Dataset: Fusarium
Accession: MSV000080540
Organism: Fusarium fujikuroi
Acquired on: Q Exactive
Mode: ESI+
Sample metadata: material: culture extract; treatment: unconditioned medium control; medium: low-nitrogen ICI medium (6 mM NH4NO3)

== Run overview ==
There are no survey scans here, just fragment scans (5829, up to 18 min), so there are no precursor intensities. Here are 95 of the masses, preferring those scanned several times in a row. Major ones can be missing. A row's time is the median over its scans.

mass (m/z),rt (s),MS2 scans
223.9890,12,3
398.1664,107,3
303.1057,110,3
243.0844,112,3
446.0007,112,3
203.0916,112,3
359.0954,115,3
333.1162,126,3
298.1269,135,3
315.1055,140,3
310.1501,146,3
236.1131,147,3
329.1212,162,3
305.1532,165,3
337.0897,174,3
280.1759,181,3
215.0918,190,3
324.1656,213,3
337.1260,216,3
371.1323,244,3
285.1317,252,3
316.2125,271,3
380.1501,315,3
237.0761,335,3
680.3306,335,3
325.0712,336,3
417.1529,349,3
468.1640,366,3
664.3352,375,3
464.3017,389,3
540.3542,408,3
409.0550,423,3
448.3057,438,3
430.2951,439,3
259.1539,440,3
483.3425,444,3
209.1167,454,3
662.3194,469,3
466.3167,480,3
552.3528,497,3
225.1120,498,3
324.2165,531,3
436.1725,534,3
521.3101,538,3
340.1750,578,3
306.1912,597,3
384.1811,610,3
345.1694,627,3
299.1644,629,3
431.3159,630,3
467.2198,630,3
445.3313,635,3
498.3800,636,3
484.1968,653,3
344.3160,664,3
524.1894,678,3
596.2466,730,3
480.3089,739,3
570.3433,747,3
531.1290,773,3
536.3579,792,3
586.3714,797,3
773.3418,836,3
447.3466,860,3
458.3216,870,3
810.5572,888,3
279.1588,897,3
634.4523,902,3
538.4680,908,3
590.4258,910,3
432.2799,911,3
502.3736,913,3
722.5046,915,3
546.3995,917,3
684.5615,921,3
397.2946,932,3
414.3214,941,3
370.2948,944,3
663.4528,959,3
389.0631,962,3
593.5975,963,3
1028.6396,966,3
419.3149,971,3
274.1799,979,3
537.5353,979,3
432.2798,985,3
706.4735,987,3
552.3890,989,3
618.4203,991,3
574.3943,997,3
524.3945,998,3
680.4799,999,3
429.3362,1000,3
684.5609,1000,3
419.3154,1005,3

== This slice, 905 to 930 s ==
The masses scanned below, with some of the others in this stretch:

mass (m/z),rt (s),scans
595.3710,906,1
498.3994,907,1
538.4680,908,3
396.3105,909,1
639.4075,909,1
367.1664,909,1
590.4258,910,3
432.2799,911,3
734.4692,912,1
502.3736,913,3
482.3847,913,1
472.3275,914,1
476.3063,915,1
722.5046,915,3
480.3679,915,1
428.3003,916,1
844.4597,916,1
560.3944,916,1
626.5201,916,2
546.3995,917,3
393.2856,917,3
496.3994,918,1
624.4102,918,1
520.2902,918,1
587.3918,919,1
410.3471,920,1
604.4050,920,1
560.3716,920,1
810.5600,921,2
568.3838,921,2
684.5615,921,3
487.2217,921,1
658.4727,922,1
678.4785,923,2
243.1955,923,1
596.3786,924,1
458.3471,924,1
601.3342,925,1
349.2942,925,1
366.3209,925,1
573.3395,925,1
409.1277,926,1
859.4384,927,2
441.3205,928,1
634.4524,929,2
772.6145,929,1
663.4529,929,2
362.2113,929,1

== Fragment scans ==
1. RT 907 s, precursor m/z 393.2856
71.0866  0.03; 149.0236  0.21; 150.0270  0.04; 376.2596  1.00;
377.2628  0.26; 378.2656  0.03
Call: Tentative composition C21H37N4O3+. Confidence 0.64.
Structure candidates for C21H33N3O3 [M+NH4]+, most likely first:
CC(C)(C)C(=O)Nc1cc(NC(=O)C(C)(C)C)cc(NC(=O)C(C)(C)C)c1 (0.25)
not listed (0.75)
Fragment ions:
149.0236 = C8H5O3+
376.2596 = C21H34N3O3+ (NH3 lost)

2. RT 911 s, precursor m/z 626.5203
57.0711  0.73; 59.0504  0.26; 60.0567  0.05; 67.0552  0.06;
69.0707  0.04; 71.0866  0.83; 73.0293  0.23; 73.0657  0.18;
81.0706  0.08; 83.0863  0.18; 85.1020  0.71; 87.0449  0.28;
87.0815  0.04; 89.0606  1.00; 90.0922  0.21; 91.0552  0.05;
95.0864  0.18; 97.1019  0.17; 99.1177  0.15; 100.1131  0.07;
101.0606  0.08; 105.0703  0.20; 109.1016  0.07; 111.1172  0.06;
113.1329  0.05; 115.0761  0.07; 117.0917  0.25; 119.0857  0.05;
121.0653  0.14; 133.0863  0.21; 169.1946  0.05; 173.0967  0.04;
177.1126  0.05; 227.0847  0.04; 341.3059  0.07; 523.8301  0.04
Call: Composition C33H72NO9+; not identified further. Confidence 0.96. Class: Organooxygen compounds.
Fragment ions:
67.0552 = C5H7+
69.0707 = C5H9+
71.0866 = C5H11+
73.0293 = C3H5O2+
73.0657 = C4H9O+
81.0706 = C6H9+
83.0863 = C6H11+
85.1020 = C6H13+
87.0449 = C4H7O2+
87.0815 = C5H11O+
91.0552 = C7H7+
95.0864 = C7H11+
97.1019 = C7H13+
99.1177 = C7H15+
101.0606 = C5H9O2+
105.0703 = C8H9+
109.1016 = C8H13+
111.1172 = C8H15+
113.1329 = C8H17+
115.0761 = C6H11O2+
117.0917 = C6H13O2+
119.0857 = C9H11+
121.0653 = C8H9O+
341.3059 = C21H41O3+

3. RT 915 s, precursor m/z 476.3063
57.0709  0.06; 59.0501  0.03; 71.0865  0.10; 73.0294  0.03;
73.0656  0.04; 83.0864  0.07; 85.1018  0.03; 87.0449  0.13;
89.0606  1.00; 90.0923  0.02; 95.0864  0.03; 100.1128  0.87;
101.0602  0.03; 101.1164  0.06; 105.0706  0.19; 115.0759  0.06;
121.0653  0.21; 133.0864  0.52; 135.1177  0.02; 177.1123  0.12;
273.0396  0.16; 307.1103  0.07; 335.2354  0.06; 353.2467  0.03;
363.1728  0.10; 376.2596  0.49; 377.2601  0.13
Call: Composition C20H46NO11+; not identified further. Confidence 0.91.
Fragment ions:
57.0709 = C4H9+
71.0865 = C5H11+
83.0864 = C6H11+
87.0449 = C4H7O2+
89.0606 = C4H9O2+
105.0706 = C8H9+
115.0759 = C6H11O2+
121.0653 = C8H9O+
133.0864 = C6H13O3+
177.1123 = C8H17O4+

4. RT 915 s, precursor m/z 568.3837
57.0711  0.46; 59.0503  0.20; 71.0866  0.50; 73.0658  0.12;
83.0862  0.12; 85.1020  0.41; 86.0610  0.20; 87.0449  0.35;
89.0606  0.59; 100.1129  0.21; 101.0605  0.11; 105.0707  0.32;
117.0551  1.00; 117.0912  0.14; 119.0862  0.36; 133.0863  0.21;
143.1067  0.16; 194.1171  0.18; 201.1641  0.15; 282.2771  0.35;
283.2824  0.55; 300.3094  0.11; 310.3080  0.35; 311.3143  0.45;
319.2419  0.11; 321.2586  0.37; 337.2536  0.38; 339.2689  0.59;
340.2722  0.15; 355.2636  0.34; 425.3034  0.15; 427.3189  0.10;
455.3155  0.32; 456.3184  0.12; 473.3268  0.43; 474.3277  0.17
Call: Composition C29H55NNaO8+; not identified further. This ion alone may not settle the call. Confidence 0.94.
Fragment ions:
59.0503 = C3H7O+
71.0866 = C5H11+
73.0658 = C4H9O+
83.0862 = C6H11+
85.1020 = C6H13+
86.0610 = C4H8NO+
87.0449 = C4H7O2+
100.1129 = C6H14N+
101.0605 = C5H9O2+
105.0707 = C8H9+
117.0551 = C5H9O3+
117.0912 = C6H13O2+
119.0862 = C9H11+
143.1067 = C8H15O2+
201.1641 = C15H21+

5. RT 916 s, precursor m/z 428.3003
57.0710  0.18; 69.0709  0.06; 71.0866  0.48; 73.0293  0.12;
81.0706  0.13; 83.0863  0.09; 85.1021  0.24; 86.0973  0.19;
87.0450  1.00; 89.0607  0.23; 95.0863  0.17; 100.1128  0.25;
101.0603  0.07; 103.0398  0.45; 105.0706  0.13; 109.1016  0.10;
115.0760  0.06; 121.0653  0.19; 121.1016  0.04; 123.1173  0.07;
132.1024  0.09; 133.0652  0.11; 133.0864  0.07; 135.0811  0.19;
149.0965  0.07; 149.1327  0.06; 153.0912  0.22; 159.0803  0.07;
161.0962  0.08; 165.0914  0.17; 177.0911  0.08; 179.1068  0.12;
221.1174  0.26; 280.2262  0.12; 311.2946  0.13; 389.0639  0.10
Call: Composition C23H42NO6+; not identified further. Confidence 0.96.
Fragment ions:
57.0710 = C4H9+
69.0709 = C5H9+
71.0866 = C5H11+
73.0293 = C3H5O2+
81.0706 = C6H9+
83.0863 = C6H11+
85.1021 = C6H13+
87.0450 = C4H7O2+
95.0863 = C7H11+
101.0603 = C5H9O2+
103.0398 = C4H7O3+
105.0706 = C8H9+
109.1016 = C8H13+
115.0760 = C6H11O2+
121.0653 = C8H9O+
121.1016 = C9H13+
123.1173 = C9H15+
133.0652 = C9H9O+
135.0811 = C9H11O+
149.0965 = C10H13O+
149.1327 = C11H17+
153.0912 = C9H13O2+
159.0803 = C11H11O+
161.0962 = C11H13O+
165.0914 = C10H13O2+
177.0911 = C11H13O2+
179.1068 = C11H15O2+
221.1174 = C13H17O3+
311.2946 = C20H39O2+

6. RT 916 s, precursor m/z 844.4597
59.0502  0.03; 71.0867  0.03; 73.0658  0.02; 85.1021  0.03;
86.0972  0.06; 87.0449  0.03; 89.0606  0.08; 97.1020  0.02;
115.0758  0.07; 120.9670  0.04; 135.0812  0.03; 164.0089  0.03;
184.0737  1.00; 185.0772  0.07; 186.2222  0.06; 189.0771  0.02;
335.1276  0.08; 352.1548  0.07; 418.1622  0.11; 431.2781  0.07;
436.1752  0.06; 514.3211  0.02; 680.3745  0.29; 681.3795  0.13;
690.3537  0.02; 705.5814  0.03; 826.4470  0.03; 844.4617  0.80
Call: By mass alone: 115.0758 C6H11O2+, 89.0606 C4H9O2+, 86.0972 C5H12N+.

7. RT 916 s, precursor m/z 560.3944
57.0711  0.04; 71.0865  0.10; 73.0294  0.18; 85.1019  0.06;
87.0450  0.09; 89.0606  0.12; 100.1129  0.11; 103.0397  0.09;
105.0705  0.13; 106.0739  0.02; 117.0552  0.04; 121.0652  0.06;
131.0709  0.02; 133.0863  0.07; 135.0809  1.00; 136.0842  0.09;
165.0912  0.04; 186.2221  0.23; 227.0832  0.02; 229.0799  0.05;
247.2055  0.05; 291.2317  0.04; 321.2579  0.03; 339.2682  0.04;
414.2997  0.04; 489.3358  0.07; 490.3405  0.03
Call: Formula candidates: C33H54NO6+, score 0.86. If C33H54NO6+: fragments: 489.3358 C33H45O3+, 414.2997 C26H40NO3+, 339.2682 C24H35O+, 247.2055 C17H27O+, 186.2221 C12H28N+, 135.0809 C9H11O+, 121.0652 C8H9O+, 105.0705 C8H9+, 103.0397 C4H7O3+, 87.0450 C4H7O2+, 85.1019 C6H13+, 73.0294 C3H5O2+, 71.0865 C5H11+.

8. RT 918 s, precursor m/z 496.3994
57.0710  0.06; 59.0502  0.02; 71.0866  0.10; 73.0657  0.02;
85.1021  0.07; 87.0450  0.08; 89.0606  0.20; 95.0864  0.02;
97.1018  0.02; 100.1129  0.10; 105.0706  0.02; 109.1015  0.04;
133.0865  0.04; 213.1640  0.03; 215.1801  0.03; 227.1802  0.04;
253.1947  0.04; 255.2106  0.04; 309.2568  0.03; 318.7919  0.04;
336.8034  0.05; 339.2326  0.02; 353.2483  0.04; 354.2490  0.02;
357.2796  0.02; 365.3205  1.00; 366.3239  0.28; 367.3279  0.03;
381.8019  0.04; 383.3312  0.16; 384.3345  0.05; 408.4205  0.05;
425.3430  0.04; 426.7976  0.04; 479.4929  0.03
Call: C29H54NO5+; most likely C29H50O5 as [M+NH4]+. No structure assigned. Confidence 0.92. Class: Steroids and steroid derivatives.
Fragment ions:
57.0710 = C4H9+
71.0866 = C5H11+
85.1021 = C6H13+
87.0450 = C4H7O2+
109.1015 = C8H13+
253.1947 = C19H25+
365.3205 = C27H41+
383.3312 = C27H43O+
408.4205 = C27H54NO+ (C2O4 lost)
425.3430 = C29H45O2+

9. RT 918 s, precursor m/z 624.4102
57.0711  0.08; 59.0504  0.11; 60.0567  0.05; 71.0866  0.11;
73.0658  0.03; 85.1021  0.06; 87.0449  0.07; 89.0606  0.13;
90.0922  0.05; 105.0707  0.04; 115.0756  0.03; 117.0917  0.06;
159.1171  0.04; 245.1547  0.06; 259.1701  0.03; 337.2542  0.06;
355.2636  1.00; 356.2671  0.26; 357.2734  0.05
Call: By mass alone: 117.0917 C6H13O2+, 90.0922 C4H12NO+, 89.0606 C4H9O2+, 87.0449 C4H7O2+, 85.1021 C6H13+.

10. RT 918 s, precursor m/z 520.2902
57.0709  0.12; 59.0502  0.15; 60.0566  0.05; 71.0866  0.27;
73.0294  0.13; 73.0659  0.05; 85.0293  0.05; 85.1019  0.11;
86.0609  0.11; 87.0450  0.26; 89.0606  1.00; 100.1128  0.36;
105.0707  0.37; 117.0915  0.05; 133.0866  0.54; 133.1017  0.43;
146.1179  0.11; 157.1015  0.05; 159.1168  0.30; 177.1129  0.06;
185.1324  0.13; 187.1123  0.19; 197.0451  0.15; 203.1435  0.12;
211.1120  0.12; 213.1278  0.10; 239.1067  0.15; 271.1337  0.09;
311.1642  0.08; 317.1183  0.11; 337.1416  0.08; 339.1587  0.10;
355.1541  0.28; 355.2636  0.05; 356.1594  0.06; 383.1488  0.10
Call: Formula candidates: C28H42NO8+, score 0.70. If C28H42NO8+: assigned product ions: 355.2636 C24H35O2+, 311.1642 C20H23O3+, 271.1337 C17H19O3+, 239.1067 C16H15O2+, 213.1278 C15H17O+, 211.1120 C15H15O+, 203.1435 C14H19O+, 197.0451 C9H9O5+, 187.1123 C13H15O+, 185.1324 C14H17+, 159.1168 C12H15+, 157.1015 C12H13+, 133.1017 C10H13+, 117.0915 C6H13O2+, 105.0707 C8H9+, 87.0450 C4H7O2+, 85.1019 C6H13+, 85.0293 C4H5O2+, 73.0659 C4H9O+, 73.0294 C3H5O2+, 71.0866 C5H11+, 59.0502 C3H7O+, 57.0709 C4H9+.

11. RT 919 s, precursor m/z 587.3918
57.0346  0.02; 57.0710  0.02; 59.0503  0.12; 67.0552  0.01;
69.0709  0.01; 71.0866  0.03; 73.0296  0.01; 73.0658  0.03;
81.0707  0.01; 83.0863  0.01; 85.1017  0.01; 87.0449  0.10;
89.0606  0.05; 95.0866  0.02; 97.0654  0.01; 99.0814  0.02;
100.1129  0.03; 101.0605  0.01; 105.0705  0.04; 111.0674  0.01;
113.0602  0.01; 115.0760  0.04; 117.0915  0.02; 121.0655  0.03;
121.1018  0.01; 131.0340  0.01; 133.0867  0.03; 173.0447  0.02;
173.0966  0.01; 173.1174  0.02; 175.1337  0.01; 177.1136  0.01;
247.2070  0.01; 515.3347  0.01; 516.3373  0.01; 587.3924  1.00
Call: By mass alone: 133.0867 C6H13O3+, 121.1018 C9H13+, 121.0655 C8H9O+, 117.0915 C6H13O2+, 115.0760 C6H11O2+, 113.0602 C6H9O2+, 105.0705 C8H9+, 101.0605 C5H9O2+, 100.1129 C6H14N+, 99.0814 C6H11O+, 97.0654 C6H9O+, 95.0866 C7H11+, 89.0606 C4H9O2+, 87.0449 C4H7O2+, 85.1017 C6H13+, 83.0863 C6H11+, 81.0707 C6H9+, 73.0658 C4H9O+. Possible markers: 133.0867 (polyethylene glycol unit), 89.0606 (polyethylene glycol unit).

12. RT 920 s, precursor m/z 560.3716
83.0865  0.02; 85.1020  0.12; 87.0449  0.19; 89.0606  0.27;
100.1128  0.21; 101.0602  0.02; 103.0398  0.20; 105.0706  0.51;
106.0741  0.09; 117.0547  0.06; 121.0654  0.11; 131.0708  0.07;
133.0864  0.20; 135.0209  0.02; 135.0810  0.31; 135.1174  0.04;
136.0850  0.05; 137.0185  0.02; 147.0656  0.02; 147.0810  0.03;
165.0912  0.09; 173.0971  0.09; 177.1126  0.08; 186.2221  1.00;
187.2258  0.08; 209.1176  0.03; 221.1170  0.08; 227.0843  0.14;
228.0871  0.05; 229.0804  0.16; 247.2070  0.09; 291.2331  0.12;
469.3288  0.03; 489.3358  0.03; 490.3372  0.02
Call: By mass alone: 135.0810 C9H11O+, 133.0864 C6H13O3+, 131.0708 C6H11O3+, 121.0654 C8H9O+, 117.0547 C5H9O3+, 105.0706 C8H9+, 103.0398 C4H7O3+, 100.1128 C6H14N+, 89.0606 C4H9O2+, 87.0449 C4H7O2+, 85.1020 C6H13+. Possible markers: 133.0864 (polyethylene glycol unit), 89.0606 (polyethylene glycol unit).

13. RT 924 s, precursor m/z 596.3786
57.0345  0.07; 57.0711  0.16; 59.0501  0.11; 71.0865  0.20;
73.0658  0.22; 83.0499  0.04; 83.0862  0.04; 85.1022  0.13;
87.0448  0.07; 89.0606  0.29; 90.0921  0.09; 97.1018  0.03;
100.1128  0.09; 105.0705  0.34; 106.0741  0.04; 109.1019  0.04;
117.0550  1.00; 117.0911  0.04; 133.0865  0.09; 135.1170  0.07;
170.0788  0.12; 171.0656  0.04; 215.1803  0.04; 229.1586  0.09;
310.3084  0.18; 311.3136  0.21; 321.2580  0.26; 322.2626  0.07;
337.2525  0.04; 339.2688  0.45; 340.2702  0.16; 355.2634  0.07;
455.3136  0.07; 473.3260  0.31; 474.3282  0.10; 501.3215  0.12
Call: By mass alone: 135.1170 C10H15+, 133.0865 C6H13O3+, 117.0550 C5H9O3+, 105.0705 C8H9+, 100.1128 C6H14N+, 90.0921 C4H12NO+, 89.0606 C4H9O2+, 87.0448 C4H7O2+, 85.1022 C6H13+, 73.0658 C4H9O+, 71.0865 C5H11+, 59.0501 C3H7O+. Possible markers: 89.0606 (polyethylene glycol unit).

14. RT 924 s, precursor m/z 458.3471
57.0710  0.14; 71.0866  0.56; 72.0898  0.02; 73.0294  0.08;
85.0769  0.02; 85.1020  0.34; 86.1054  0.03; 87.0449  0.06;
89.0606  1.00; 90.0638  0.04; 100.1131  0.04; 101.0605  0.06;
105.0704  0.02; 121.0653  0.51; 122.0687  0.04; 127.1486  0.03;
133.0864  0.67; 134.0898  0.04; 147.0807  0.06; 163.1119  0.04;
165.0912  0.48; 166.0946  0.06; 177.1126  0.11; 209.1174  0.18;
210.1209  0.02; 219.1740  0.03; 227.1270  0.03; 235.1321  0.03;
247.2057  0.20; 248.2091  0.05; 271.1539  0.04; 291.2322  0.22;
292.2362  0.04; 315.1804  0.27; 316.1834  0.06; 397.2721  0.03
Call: Tentatively CCCCCCCCCc1ccc(OCCOCCOCCOCCOCCO)cc1 or a related isomer (C25H44O6, [M+NH4]+). Confidence 0.51. Class: Benzene and substituted derivatives.
Structure candidates for C25H44O6 [M+NH4]+, most likely first:
CCCCCCCCCc1ccc(OCCOCCOCCOCCOCCO)cc1 (0.17)
CCCCCCC(C)(C)c1ccc(OCCOCCOCCOCCOCCO)cc1 (0.13)
not listed (0.70)
Fragment ions:
57.0710 = C4H9+
71.0866 = C5H11+
73.0294 = C3H5O2+
85.1020 = C6H13+
87.0449 = C4H7O2+
101.0605 = C5H9O2+
121.0653 = C8H9O+
147.0807 = C10H11O+
165.0912 = C10H13O2+
209.1174 = C12H17O3+
247.2057 = C17H27O+
315.1804 = C16H27O6+

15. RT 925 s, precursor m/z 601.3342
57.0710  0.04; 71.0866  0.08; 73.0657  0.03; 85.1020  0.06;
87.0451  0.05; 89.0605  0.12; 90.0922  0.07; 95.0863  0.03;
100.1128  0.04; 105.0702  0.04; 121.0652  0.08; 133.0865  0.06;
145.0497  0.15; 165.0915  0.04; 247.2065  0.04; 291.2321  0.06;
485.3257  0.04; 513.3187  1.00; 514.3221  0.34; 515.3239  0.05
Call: By mass alone: 133.0865 C6H13O3+, 121.0652 C8H9O+, 90.0922 C4H12NO+, 89.0605 C4H9O2+, 85.1020 C6H13+.

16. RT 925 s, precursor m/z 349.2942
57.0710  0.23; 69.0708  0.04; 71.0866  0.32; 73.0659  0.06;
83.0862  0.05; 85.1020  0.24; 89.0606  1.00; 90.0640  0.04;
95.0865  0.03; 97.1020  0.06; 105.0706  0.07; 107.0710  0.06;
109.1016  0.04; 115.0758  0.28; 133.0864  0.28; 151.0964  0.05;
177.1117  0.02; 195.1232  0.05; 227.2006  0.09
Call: Tentatively 2-[2-[2-(2-undecoxyethoxy)ethoxy]ethoxy]ethanol, CCCCCCCCCCCOCCOCCOCCOCCO or a related isomer (C19H40O5, [M+H]+). Confidence 0.70. Class: Organooxygen compounds.
Fragment ions:
57.0710 = C4H9+
69.0708 = C5H9+
71.0866 = C5H11+
73.0659 = C4H9O+
83.0862 = C6H11+
85.1020 = C6H13+
97.1020 = C7H13+
105.0706 = C8H9+
107.0710 = C4H11O3+
115.0758 = C6H11O2+
151.0964 = C6H15O4+
195.1232 = C8H19O5+

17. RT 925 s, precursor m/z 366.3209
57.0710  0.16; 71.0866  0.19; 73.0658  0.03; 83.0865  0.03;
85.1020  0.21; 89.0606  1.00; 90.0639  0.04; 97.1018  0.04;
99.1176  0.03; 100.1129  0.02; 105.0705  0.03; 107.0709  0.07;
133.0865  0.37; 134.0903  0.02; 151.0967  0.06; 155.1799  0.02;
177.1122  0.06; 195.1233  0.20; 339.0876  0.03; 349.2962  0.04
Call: Comes out with scan 16, and the two masses fit one molecule, C19H40O5, as [M+H]+ there and [M+NH4]+ here. So this ion is probably C19H44NO5+.
Structure candidates for C19H40O5 [M+NH4]+, most likely first:
2-[2-[2-(2-undecoxyethoxy)ethoxy]ethoxy]ethanol, CCCCCCCCCCCOCCOCCOCCOCCO (0.50)
2-[2-[2-[2-(9-methyldecoxy)ethoxy]ethoxy]ethoxy]ethanol, CC(C)CCCCCCCCOCCOCCOCCOCCO (0.04)
not listed (0.46)
Fragment ions:
57.0710 = C4H9+
71.0866 = C5H11+
85.1020 = C6H13+
107.0709 = C4H11O3+
151.0967 = C6H15O4+
195.1233 = C8H19O5+

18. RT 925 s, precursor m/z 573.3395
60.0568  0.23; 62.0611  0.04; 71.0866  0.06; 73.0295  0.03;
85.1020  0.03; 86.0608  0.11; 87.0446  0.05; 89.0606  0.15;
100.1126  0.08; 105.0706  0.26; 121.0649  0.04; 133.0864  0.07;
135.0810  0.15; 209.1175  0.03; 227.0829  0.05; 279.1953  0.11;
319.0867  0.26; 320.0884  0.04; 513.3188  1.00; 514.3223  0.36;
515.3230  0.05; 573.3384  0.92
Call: C31H50NaO8+; most likely C31H50O8 as [M+Na]+. No structure assigned. Confidence 0.95. Class: Steroids and steroid derivatives.
Fragment ions:
71.0866 = C5H11+
87.0446 = C4H7O2+
105.0706 = C8H9+
135.0810 = C9H11O+
513.3188 = C29H46NaO6+ (C2H4O2 lost)
573.3384 = C31H50NaO8+ (precursor)

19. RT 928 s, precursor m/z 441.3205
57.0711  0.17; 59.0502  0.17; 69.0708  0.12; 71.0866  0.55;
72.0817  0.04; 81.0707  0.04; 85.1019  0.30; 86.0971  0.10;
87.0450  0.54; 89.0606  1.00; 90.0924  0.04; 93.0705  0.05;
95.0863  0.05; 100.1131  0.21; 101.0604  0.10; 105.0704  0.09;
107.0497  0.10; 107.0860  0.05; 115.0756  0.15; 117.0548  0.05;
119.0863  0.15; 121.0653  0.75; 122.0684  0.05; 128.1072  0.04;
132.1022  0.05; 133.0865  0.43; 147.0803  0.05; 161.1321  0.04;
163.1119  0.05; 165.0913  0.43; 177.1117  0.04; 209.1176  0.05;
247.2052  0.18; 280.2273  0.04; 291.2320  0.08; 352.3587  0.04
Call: Comes out with scan 14, and together they fit one molecule, C25H44O6, as [M+NH4]+ there and [M+H]+ here. Tentatively CCCCCCCCCc1ccc(OCCOCCOCCOCCOCCO)cc1 or a related isomer (C25H44O6, [M+H]+). Confidence 0.52. Class: Phenol ethers.
Structure candidates for C25H44O6 [M+H]+, most likely first:
CCCCCCCCCc1ccc(OCCOCCOCCOCCOCCO)cc1 (0.41)
not listed (0.59)
Fragment ions:
57.0711 = C4H9+
59.0502 = C3H7O+
69.0708 = C5H9+
71.0866 = C5H11+
85.1019 = C6H13+
87.0450 = C4H7O2+
93.0705 = C7H9+
95.0863 = C7H11+
101.0604 = C5H9O2+
105.0704 = C8H9+
107.0497 = C7H7O+
107.0860 = C8H11+
115.0756 = C6H11O2+
117.0548 = C5H9O3+
119.0863 = C9H11+
121.0653 = C8H9O+
147.0803 = C10H11O+
163.1119 = C11H15O+
165.0913 = C10H13O2+
209.1176 = C12H17O3+
247.2052 = C17H27O+
291.2320 = C19H31O2+

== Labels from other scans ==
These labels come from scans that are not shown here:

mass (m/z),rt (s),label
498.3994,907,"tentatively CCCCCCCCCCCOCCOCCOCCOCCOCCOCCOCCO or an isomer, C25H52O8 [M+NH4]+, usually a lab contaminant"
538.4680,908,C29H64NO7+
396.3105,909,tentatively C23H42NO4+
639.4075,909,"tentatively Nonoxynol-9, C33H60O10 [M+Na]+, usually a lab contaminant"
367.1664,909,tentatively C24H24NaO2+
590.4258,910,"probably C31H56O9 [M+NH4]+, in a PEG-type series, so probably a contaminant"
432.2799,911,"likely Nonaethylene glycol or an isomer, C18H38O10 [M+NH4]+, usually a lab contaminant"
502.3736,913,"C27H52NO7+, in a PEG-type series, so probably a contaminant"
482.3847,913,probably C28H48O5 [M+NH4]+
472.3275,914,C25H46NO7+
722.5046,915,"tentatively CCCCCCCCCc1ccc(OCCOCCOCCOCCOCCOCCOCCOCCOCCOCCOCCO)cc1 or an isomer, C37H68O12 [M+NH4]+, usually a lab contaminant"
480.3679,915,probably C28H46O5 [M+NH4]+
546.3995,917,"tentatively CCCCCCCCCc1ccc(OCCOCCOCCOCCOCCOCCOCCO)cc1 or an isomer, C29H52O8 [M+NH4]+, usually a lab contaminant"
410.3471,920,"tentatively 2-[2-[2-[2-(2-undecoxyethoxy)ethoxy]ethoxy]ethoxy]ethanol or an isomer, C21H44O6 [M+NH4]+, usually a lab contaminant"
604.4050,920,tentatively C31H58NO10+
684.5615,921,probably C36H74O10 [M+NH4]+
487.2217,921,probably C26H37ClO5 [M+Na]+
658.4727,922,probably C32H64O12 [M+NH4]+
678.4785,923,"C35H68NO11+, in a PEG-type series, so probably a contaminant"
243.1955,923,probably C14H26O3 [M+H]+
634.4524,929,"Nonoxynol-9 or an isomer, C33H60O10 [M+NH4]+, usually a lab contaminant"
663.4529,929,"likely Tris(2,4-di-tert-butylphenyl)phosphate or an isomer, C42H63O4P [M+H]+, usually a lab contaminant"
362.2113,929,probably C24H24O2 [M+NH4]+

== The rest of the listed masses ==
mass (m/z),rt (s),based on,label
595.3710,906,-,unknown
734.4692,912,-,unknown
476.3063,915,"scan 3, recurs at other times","C20H46NO11+ (perhaps background, or a peak's tail)"
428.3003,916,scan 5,C23H42NO6+
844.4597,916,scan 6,unknown
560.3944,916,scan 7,unknown
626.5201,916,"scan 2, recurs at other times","C33H72NO9+ (perhaps background, or a peak's tail)"
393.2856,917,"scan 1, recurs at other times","tentatively C21H37N4O3+ (perhaps background, or a peak's tail)"
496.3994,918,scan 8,probably C29H50O5 [M+NH4]+
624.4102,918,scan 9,unknown
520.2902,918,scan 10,unknown
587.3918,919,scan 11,unknown
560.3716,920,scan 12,unknown
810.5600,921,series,"likely a PEG-type polymer or detergent, one of a series with steps of C2H4O"
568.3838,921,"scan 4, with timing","probably C29H55NNaO8+, though it may just be [M+NH4]+ of the molecule that gives 573.3395 (C31H50O8)"
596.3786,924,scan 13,unknown
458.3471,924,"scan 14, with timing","probably [M+NH4]+ of the molecule that gives 441.3205 (tentatively CCCCCCCCCc1ccc(OCCOCCOCCOCCOCCO)cc1 or an isomer), usually a lab contaminant"
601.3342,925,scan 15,unknown
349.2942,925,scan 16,"tentatively 2-[2-[2-(2-undecoxyethoxy)ethoxy]ethoxy]ethanol or an isomer, C19H40O5 [M+H]+, usually a lab contaminant"
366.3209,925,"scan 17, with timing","probably [M+NH4]+ of the molecule that gives 349.2942 (C19H40O5), usually a lab contaminant"
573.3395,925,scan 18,probably C31H50O8 [M+Na]+
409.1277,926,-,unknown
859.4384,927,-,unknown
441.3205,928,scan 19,"tentatively CCCCCCCCCc1ccc(OCCOCCOCCOCCOCCO)cc1 or an isomer, C25H44O6 [M+H]+, usually a lab contaminant"
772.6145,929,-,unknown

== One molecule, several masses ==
- At 925 s, 2 masses probably come from one molecule, tentatively 2-[2-[2-(2-undecoxyethoxy)ethoxy]ethoxy]ethanol or an isomer (C19H40O5), usually a lab contaminant: 349.2942 [M+H]+ and 366.3209 [M+NH4]+.
- At 928 s, 2 masses probably come from one molecule, tentatively CCCCCCCCCc1ccc(OCCOCCOCCOCCOCCO)cc1 or an isomer (C25H44O6), usually a lab contaminant: 441.3205 [M+H]+ and 458.3471 [M+NH4]+.